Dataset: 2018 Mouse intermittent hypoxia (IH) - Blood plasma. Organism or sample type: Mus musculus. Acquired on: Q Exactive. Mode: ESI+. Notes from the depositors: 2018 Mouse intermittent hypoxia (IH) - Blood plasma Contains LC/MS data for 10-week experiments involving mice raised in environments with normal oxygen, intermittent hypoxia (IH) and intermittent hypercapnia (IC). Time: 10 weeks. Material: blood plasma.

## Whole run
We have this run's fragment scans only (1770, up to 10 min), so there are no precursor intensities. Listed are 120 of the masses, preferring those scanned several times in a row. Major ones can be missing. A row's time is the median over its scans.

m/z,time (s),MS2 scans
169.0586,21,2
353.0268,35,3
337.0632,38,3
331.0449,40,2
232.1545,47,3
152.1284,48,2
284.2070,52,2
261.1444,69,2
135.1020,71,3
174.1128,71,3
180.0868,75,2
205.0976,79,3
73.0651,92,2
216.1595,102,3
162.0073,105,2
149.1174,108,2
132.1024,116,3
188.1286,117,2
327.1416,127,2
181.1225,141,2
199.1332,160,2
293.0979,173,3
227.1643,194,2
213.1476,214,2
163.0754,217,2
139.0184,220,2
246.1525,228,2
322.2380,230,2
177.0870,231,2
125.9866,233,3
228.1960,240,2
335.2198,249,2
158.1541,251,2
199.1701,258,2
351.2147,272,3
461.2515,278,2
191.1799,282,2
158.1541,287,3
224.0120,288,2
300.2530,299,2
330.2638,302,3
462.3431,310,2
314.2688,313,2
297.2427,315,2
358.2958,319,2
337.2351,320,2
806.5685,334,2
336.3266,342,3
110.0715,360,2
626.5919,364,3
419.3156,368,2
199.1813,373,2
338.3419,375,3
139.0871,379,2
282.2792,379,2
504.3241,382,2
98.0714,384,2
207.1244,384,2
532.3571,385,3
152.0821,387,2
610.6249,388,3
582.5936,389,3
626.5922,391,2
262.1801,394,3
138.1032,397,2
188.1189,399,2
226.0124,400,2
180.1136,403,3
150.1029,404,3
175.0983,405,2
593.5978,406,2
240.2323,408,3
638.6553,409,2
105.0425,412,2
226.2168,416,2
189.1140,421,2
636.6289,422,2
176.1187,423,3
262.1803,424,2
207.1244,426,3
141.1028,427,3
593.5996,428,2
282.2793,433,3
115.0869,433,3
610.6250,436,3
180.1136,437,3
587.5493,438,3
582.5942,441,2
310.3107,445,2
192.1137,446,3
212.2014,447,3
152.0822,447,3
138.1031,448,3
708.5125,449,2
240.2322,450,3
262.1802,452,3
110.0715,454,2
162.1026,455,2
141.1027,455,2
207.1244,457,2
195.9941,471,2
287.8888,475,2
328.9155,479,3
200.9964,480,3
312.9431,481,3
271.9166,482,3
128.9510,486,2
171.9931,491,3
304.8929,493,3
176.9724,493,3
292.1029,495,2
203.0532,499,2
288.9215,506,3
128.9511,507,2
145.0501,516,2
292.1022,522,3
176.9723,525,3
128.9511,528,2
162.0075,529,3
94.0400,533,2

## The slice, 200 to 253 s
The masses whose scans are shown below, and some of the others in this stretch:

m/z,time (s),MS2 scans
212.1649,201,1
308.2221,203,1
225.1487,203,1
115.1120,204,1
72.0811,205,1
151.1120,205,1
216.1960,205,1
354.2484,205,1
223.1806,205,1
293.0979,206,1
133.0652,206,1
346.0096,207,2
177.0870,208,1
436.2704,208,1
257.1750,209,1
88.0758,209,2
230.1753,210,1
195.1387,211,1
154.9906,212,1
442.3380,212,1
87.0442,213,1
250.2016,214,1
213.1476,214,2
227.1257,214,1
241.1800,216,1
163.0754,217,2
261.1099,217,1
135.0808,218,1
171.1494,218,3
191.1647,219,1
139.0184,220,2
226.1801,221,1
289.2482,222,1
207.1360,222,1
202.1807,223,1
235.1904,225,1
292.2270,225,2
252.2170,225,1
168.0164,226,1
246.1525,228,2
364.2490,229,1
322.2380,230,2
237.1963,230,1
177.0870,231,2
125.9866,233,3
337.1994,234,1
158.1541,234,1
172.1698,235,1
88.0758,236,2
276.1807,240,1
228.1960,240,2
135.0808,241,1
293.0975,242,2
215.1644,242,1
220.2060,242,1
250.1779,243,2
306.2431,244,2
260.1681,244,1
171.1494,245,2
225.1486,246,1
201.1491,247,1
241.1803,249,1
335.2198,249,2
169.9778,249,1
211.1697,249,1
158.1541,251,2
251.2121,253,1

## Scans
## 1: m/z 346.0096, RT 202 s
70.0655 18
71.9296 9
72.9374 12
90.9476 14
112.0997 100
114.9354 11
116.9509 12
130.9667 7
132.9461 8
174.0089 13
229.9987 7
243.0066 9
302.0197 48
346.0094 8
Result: Probably not a sample metabolite as such: iron adduct ion, FeC10H14N2O8+.

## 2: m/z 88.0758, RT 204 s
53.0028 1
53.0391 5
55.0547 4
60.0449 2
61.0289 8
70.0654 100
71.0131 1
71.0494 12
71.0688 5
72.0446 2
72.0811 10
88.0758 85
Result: The ion is C4H10NO+.
Peaks: 53.0391: C4H5+; 70.0654: C4H8N+; 71.0494: C4H7O+; 88.0758: precursor

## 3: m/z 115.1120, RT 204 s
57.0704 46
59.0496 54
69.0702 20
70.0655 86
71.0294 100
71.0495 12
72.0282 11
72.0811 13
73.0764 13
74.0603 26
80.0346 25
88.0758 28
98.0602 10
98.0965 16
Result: Mass differences fit C2H6O to 69.0702, C4H8 to 59.0496. By mass alone: 73.0764 C3H9N2+, 72.0811 C4H10N+, 71.0495 C4H7O+, 70.0655 C4H8N+, 69.0702 C5H9+, 59.0496 C3H7O+, 57.0704 C4H9+. Commonly read as 70.0655 (proline immonium), though other structures fit. No formula scored well. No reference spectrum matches.

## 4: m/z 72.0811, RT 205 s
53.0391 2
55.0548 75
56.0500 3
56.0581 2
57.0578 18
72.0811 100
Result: The ion is C4H10N+.
Peaks: 55.0548: C4H7+; 72.0811: precursor

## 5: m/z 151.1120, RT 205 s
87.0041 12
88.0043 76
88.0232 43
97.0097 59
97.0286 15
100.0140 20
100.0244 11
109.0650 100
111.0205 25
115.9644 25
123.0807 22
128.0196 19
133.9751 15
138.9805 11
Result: The ion is C10H15O+. Possibly formed in the source. Much of the strong signal is not assigned to this ion.

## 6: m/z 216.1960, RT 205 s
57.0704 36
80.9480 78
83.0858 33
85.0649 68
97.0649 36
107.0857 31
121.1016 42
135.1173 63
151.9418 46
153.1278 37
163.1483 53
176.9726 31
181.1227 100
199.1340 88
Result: C12H26NO2+; most likely C12H22O2 as [M+NH4]+. No structure assigned.
Peaks: 57.0704: C4H9+; 83.0858: C6H11+; 85.0649: C5H9O+; 97.0649: C6H9O+; 107.0857: C8H11+; 121.1016: C9H13+; 135.1173: C10H15+; 153.1278: C10H17O+; 163.1483: C12H19+

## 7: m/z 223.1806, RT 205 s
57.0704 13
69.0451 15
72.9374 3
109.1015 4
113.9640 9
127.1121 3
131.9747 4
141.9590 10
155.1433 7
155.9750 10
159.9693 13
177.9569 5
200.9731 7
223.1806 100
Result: Tentatively 1-imidazol-1-yldecan-3-one, CCCCCCCC(=O)CCn1ccnc1 (C13H22N2O, [M+H]+).

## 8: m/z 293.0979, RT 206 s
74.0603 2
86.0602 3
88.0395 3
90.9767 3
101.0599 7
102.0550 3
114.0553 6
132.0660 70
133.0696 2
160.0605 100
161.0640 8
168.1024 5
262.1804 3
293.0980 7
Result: Neutral formula C10H16N2O8 ([M+H]+); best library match EDTA, SMILES O=C(O)CN(CCN(CC(=O)O)CC(=O)O)CC(=O)O. Isomers are not excluded.
Peaks: 86.0602: C4H8NO+; 88.0395: C3H6NO2+; 102.0550: C4H8NO2+; 114.0553: C5H8NO2+; 132.0660: C5H10NO3+; 160.0605: C6H10NO4+ (*CCN(CC(=O)O)CC(=O)O); 293.0980: precursor

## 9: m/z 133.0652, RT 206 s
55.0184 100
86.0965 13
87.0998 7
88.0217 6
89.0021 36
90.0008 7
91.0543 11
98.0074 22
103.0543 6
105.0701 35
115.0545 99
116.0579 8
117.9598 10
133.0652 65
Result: Mass differences fit H2O to 115.0545, CO to 105.0701, C2H2O to 91.0543, C6H6 to 55.0184. By mass alone: 115.0545 C9H7+, 105.0701 C8H9+, 103.0543 C8H7+, 91.0543 C7H7+, 86.0965 C5H12N+, 55.0184 C3H3O+. No formula scored well. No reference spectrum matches.

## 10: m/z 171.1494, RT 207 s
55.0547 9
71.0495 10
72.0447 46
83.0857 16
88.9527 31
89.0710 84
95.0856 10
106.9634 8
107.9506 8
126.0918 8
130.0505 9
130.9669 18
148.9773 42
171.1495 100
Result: The ion is C9H19N2O+.
Peaks: 55.0547: C4H7+; 71.0495: C4H7O+; 72.0447: C3H6NO+; 83.0857: C6H11+; 89.0710: C3H9N2O+; 95.0856: C7H11+; 126.0918: C7H12NO+; 171.1495: precursor
Possible structures for C9H18N2O [M+H]+ (probability): 38% 3-Cyclohexyl-1,1-dimethylurea, CN(C)C(=O)NC1CCCCC1; 62% none of these

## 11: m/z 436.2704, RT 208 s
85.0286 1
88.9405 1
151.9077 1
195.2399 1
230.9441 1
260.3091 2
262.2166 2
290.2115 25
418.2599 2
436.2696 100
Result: Tentative composition C24H38NO6+. This scan alone may not settle the call.
Peaks: 85.0286: C4H5O2+; 262.2166: C17H28NO+; 290.2115: C18H28NO2+; 418.2599: C24H36NO5+; 436.2696: precursor

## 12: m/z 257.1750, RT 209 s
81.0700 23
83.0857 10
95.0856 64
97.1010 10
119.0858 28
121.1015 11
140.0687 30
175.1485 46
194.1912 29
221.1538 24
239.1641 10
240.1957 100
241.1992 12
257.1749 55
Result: The ion is C14H25O4+. Likely class: Fatty Acyls.
Peaks: 81.0700: C6H9+; 83.0857: C6H11+; 95.0856: C7H11+; 97.1010: C7H13+; 119.0858: C9H11+; 121.1015: C9H13+; 175.1485: C13H19+; 221.1538: C14H21O2+; 239.1641: C14H23O3+; 257.1749: precursor

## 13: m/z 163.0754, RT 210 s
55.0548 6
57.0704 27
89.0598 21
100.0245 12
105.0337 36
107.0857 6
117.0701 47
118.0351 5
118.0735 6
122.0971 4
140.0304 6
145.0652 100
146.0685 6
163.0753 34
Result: C10H11O2+; most likely C10H10O2 as [M+H]+. No structure assigned.
Peaks: 55.0548: C4H7+; 105.0337: C7H5O+; 107.0857: C8H11+; 117.0701: C9H9+; 145.0652: C10H9O+; 163.0753: precursor

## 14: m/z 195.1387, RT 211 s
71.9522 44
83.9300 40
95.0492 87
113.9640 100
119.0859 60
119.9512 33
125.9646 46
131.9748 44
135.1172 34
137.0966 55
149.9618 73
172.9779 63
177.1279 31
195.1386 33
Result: The ion is C12H19O2+. Possibly formed in the source. Much of the strong signal is not assigned to this ion.

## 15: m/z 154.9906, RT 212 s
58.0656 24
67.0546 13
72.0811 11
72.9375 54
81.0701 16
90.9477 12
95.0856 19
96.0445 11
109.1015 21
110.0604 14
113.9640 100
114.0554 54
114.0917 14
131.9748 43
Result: Probably not a sample metabolite as such: iron adduct ion, FeC4H7N2O+.

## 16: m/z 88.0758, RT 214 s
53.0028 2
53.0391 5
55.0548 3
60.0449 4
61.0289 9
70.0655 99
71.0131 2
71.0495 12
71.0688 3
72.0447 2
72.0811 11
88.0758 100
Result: C4H10NO+; most likely C4H9NO as [M+H]+. No structure assigned.
Peaks: 53.0391: C4H5+; 70.0655: C4H8N+; 71.0495: C4H7O+; 88.0758: precursor
Possible structures for C4H9NO [M+H]+ (probability): 38% Isobutyramide, CC(C)C(N)=O; 5% 3-aminobutan-2-one, CC(=O)C(C)N; 57% none of these

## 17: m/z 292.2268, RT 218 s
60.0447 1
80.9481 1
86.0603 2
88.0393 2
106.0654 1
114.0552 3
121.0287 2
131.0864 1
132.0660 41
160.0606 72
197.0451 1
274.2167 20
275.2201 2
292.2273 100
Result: Tentative composition C18H30NO2+.

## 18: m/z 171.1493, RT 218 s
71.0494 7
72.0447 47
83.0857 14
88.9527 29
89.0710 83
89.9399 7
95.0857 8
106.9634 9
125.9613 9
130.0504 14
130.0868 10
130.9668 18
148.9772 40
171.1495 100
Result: The ion is C9H19N2O+.
Peaks: 71.0494: C4H7O+; 72.0447: C3H6NO+; 83.0857: C6H11+; 89.0710: C3H9N2O+; 95.0857: C7H11+; 171.1495: precursor
Possible structures for C9H18N2O [M+H]+ (probability): 38% 3-Cyclohexyl-1,1-dimethylurea, CN(C)C(=O)NC1CCCCC1; 62% none of these

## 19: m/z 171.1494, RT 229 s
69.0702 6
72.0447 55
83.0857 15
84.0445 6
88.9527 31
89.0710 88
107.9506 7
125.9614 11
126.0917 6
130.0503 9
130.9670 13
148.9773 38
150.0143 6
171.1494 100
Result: The ion is C9H19N2O+.
Peaks: 69.0702: C5H9+; 72.0447: C3H6NO+; 83.0857: C6H11+; 84.0445: C4H6NO+; 89.0710: C3H9N2O+; 126.0917: C7H12NO+; 171.1494: precursor
Possible structures for C9H18N2O [M+H]+ (probability): 38% 3-Cyclohexyl-1,1-dimethylurea, CN(C)C(=O)NC1CCCCC1; 62% none of these

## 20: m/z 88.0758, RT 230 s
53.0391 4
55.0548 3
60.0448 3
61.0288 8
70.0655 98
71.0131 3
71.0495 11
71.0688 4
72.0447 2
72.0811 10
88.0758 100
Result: C4H10NO+; most likely C4H9NO as [M+H]+. No structure assigned.
Peaks: 53.0391: C4H5+; 70.0655: C4H8N+; 71.0495: C4H7O+; 88.0758: precursor
Possible structures for C4H9NO [M+H]+ (probability): 38% Isobutyramide, CC(C)C(N)=O; 5% 3-aminobutan-2-one, CC(=O)C(C)N; 57% none of these

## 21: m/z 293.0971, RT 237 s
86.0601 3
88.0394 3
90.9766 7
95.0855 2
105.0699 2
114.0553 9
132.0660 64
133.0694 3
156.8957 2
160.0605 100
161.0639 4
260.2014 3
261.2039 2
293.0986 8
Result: [M+H]+, C10H16N2O8, O=C(O)CN(CCN(CC(=O)O)CC(=O)O)CC(=O)O, EDTA [level 2]. Belongs to Organic acids and derivatives > Carboxylic acids and derivatives.
Peaks: 86.0601: C4H8NO+; 88.0394: C3H6NO2+; 114.0553: C5H8NO2+; 132.0660: C5H10NO3+; 160.0605: C6H10NO4+ (*CCN(CC(=O)O)CC(=O)O); 293.0986: precursor

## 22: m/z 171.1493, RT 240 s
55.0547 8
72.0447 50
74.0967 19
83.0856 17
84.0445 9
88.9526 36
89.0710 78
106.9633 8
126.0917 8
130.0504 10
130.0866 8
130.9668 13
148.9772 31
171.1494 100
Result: The ion is C9H19N2O+.
Peaks: 55.0547: C4H7+; 72.0447: C3H6NO+; 74.0967: C4H12N+; 83.0856: C6H11+; 84.0445: C4H6NO+; 89.0710: C3H9N2O+; 126.0917: C7H12NO+; 171.1494: precursor
Possible structures for C9H18N2O [M+H]+ (probability): 38% 3-Cyclohexyl-1,1-dimethylurea, CN(C)C(=O)NC1CCCCC1; 62% none of these

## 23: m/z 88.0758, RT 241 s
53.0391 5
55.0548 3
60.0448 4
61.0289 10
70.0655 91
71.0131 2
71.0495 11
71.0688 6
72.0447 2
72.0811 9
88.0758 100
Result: C4H10NO+; most likely C4H9NO as [M+H]+. No structure assigned.
Peaks: 53.0391: C4H5+; 60.0448: C2H6NO+; 70.0655: C4H8N+; 71.0495: C4H7O+; 88.0758: precursor
Possible structures for C4H9NO [M+H]+ (probability): 38% Isobutyramide, CC(C)C(N)=O; 5% 3-aminobutan-2-one, CC(=O)C(C)N; 57% none of these

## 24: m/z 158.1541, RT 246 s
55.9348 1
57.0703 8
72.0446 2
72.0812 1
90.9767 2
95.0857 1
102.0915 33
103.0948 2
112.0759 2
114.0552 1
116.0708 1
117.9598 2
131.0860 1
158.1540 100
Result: C9H20NO+; most likely C9H19NO as [M+H]+. No structure assigned.
Peaks: 57.0703: C4H9+; 72.0446: C3H6NO+; 72.0812: C4H10N+; 102.0915: C5H12NO+; 158.1540: precursor

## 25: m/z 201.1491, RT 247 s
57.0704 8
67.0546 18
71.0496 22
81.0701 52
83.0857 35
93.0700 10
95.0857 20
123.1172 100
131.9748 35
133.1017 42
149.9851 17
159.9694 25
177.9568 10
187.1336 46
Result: Tentative composition C11H21O3+. This scan alone may not settle the call.
Peaks: 57.0704: C4H9+; 67.0546: C5H7+; 71.0496: C4H7O+; 81.0701: C6H9+; 83.0857: C6H11+; 93.0700: C7H9+; 95.0857: C7H11+; 123.1172: C9H15+; 133.1017: C10H13+; 187.1336: C10H19O3+

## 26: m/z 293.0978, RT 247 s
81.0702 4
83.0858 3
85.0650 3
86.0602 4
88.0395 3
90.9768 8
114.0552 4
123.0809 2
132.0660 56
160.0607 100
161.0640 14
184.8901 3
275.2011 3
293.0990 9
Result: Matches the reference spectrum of EDTA. Formula C10H16N2O8, ion [M+H]+, structure O=C(O)CN(CCN(CC(=O)O)CC(=O)O)CC(=O)O.
Peaks: 86.0602: C4H8NO+; 88.0395: C3H6NO2+; 114.0552: C5H8NO2+; 132.0660: C5H10NO3+; 160.0607: C6H10NO4+ (*CCN(CC(=O)O)CC(=O)O); 293.0990: precursor

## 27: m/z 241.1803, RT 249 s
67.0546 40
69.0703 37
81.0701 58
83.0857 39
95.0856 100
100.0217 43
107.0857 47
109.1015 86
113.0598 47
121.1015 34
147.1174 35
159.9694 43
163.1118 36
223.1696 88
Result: Level 3: related to the [M+H-H2O]+ ion of 8-hydroxy-8-(3-octyloxiran-2-yl)octanoic acid, CCCCCCCCC1OC1C(O)CCCCCCC(=O)O, with -C4H8 (-56.0626 Da). That gives C14H25O3+. The scaffold is a hypothesis.
Peaks: 67.0546: C5H7+; 69.0703: C5H9+; 81.0701: C6H9+; 83.0857: C6H11+; 95.0856: C7H11+; 107.0857: C8H11+; 109.1015: C8H13+; 121.1015: C9H13+; 147.1174: C11H15+; 163.1118: C11H15O+; 223.1696: C14H23O2+

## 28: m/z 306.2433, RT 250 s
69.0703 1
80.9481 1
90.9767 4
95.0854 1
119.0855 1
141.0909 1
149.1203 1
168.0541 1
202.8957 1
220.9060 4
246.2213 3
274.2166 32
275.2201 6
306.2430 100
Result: The ion is C19H32NO2+.
Peaks: 246.2213: C17H28N+; 274.2166: C18H28NO+; 306.2430: precursor

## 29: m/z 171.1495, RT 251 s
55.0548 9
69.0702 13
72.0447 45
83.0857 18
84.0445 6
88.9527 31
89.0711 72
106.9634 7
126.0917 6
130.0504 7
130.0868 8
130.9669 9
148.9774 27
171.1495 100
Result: The ion is C9H19N2O+.
Peaks: 55.0548: C4H7+; 69.0702: C5H9+; 72.0447: C3H6NO+; 83.0857: C6H11+; 84.0445: C4H6NO+; 89.0711: C3H9N2O+; 126.0917: C7H12NO+; 171.1495: precursor
Possible structures for C9H18N2O [M+H]+ (probability): 38% 3-Cyclohexyl-1,1-dimethylurea, CN(C)C(=O)NC1CCCCC1; 62% none of these

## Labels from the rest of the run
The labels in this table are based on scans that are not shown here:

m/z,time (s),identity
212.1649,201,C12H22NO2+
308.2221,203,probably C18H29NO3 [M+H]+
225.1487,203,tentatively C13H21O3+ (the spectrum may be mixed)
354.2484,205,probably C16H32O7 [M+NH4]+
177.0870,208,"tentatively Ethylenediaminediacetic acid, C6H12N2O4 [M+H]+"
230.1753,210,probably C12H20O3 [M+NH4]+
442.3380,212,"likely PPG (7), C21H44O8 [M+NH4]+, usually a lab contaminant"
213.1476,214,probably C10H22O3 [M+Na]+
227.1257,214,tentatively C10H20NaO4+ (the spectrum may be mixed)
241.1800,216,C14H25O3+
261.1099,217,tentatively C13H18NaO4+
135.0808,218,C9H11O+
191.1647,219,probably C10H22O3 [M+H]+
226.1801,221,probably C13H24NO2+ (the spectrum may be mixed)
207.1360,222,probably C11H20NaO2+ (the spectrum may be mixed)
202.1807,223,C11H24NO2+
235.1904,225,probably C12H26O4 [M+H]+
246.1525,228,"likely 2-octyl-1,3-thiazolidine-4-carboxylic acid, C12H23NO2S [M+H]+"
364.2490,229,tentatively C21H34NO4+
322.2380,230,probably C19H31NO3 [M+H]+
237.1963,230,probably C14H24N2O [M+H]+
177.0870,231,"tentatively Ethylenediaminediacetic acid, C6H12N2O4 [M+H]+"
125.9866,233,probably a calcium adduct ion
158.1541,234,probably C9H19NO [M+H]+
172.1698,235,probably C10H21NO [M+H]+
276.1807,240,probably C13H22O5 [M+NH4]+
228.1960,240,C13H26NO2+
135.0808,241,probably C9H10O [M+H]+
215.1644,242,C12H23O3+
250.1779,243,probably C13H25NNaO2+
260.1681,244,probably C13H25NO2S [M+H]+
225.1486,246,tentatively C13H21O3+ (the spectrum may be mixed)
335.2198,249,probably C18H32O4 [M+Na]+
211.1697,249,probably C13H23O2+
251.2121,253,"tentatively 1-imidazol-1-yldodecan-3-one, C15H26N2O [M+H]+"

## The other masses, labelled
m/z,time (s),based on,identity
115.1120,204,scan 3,unknown
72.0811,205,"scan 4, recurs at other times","C4H10N+ (perhaps background, or a peak's tail)"
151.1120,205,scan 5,probably C10H15O+ (the spectrum may be mixed)
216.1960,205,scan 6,probably C12H22O2 [M+NH4]+
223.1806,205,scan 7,"tentatively 1-imidazol-1-yldecan-3-one, C13H22N2O [M+H]+"
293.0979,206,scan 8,"putatively EDTA, C10H16N2O8 [M+H]+, usually a lab contaminant"
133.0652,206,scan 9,unknown
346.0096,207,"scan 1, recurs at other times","probably an iron adduct ion (perhaps background, or a peak's tail)"
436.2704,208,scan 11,tentatively C24H38NO6+
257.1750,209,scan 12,C14H25O4+
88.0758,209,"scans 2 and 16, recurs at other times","probably C4H9NO [M+H]+ (perhaps background, or a peak's tail)"
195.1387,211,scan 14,probably C12H19O2+ (the spectrum may be mixed)
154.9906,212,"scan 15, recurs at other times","probably an iron adduct ion (perhaps background, or a peak's tail)"
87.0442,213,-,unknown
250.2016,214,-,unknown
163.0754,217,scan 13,probably C10H10O2 [M+H]+
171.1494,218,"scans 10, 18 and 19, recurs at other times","C9H19N2O+ (perhaps background, or a peak's tail)"
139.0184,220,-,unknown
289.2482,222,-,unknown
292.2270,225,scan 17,tentatively C18H30NO2+
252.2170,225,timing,probably [M+NH4]+ of the molecule that gives 235.1904 (C12H26O4)
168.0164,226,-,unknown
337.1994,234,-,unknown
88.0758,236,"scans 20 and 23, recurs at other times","probably C4H9NO [M+H]+ (perhaps background, or a peak's tail)"
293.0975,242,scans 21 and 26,"putatively EDTA, C10H16N2O8 [M+H]+, usually a lab contaminant"
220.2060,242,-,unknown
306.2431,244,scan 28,C19H32NO2+
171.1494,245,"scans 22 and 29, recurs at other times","C9H19N2O+ (perhaps background, or a peak's tail)"
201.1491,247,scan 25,tentatively C11H21O3+
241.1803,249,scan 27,C14H25O3+
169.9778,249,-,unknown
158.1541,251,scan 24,probably C9H19NO [M+H]+

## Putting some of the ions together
- At 225 s, 2 masses probably come from one molecule, C12H26O4: 235.1904 [M+H]+ and 252.2170 [M+NH4]+.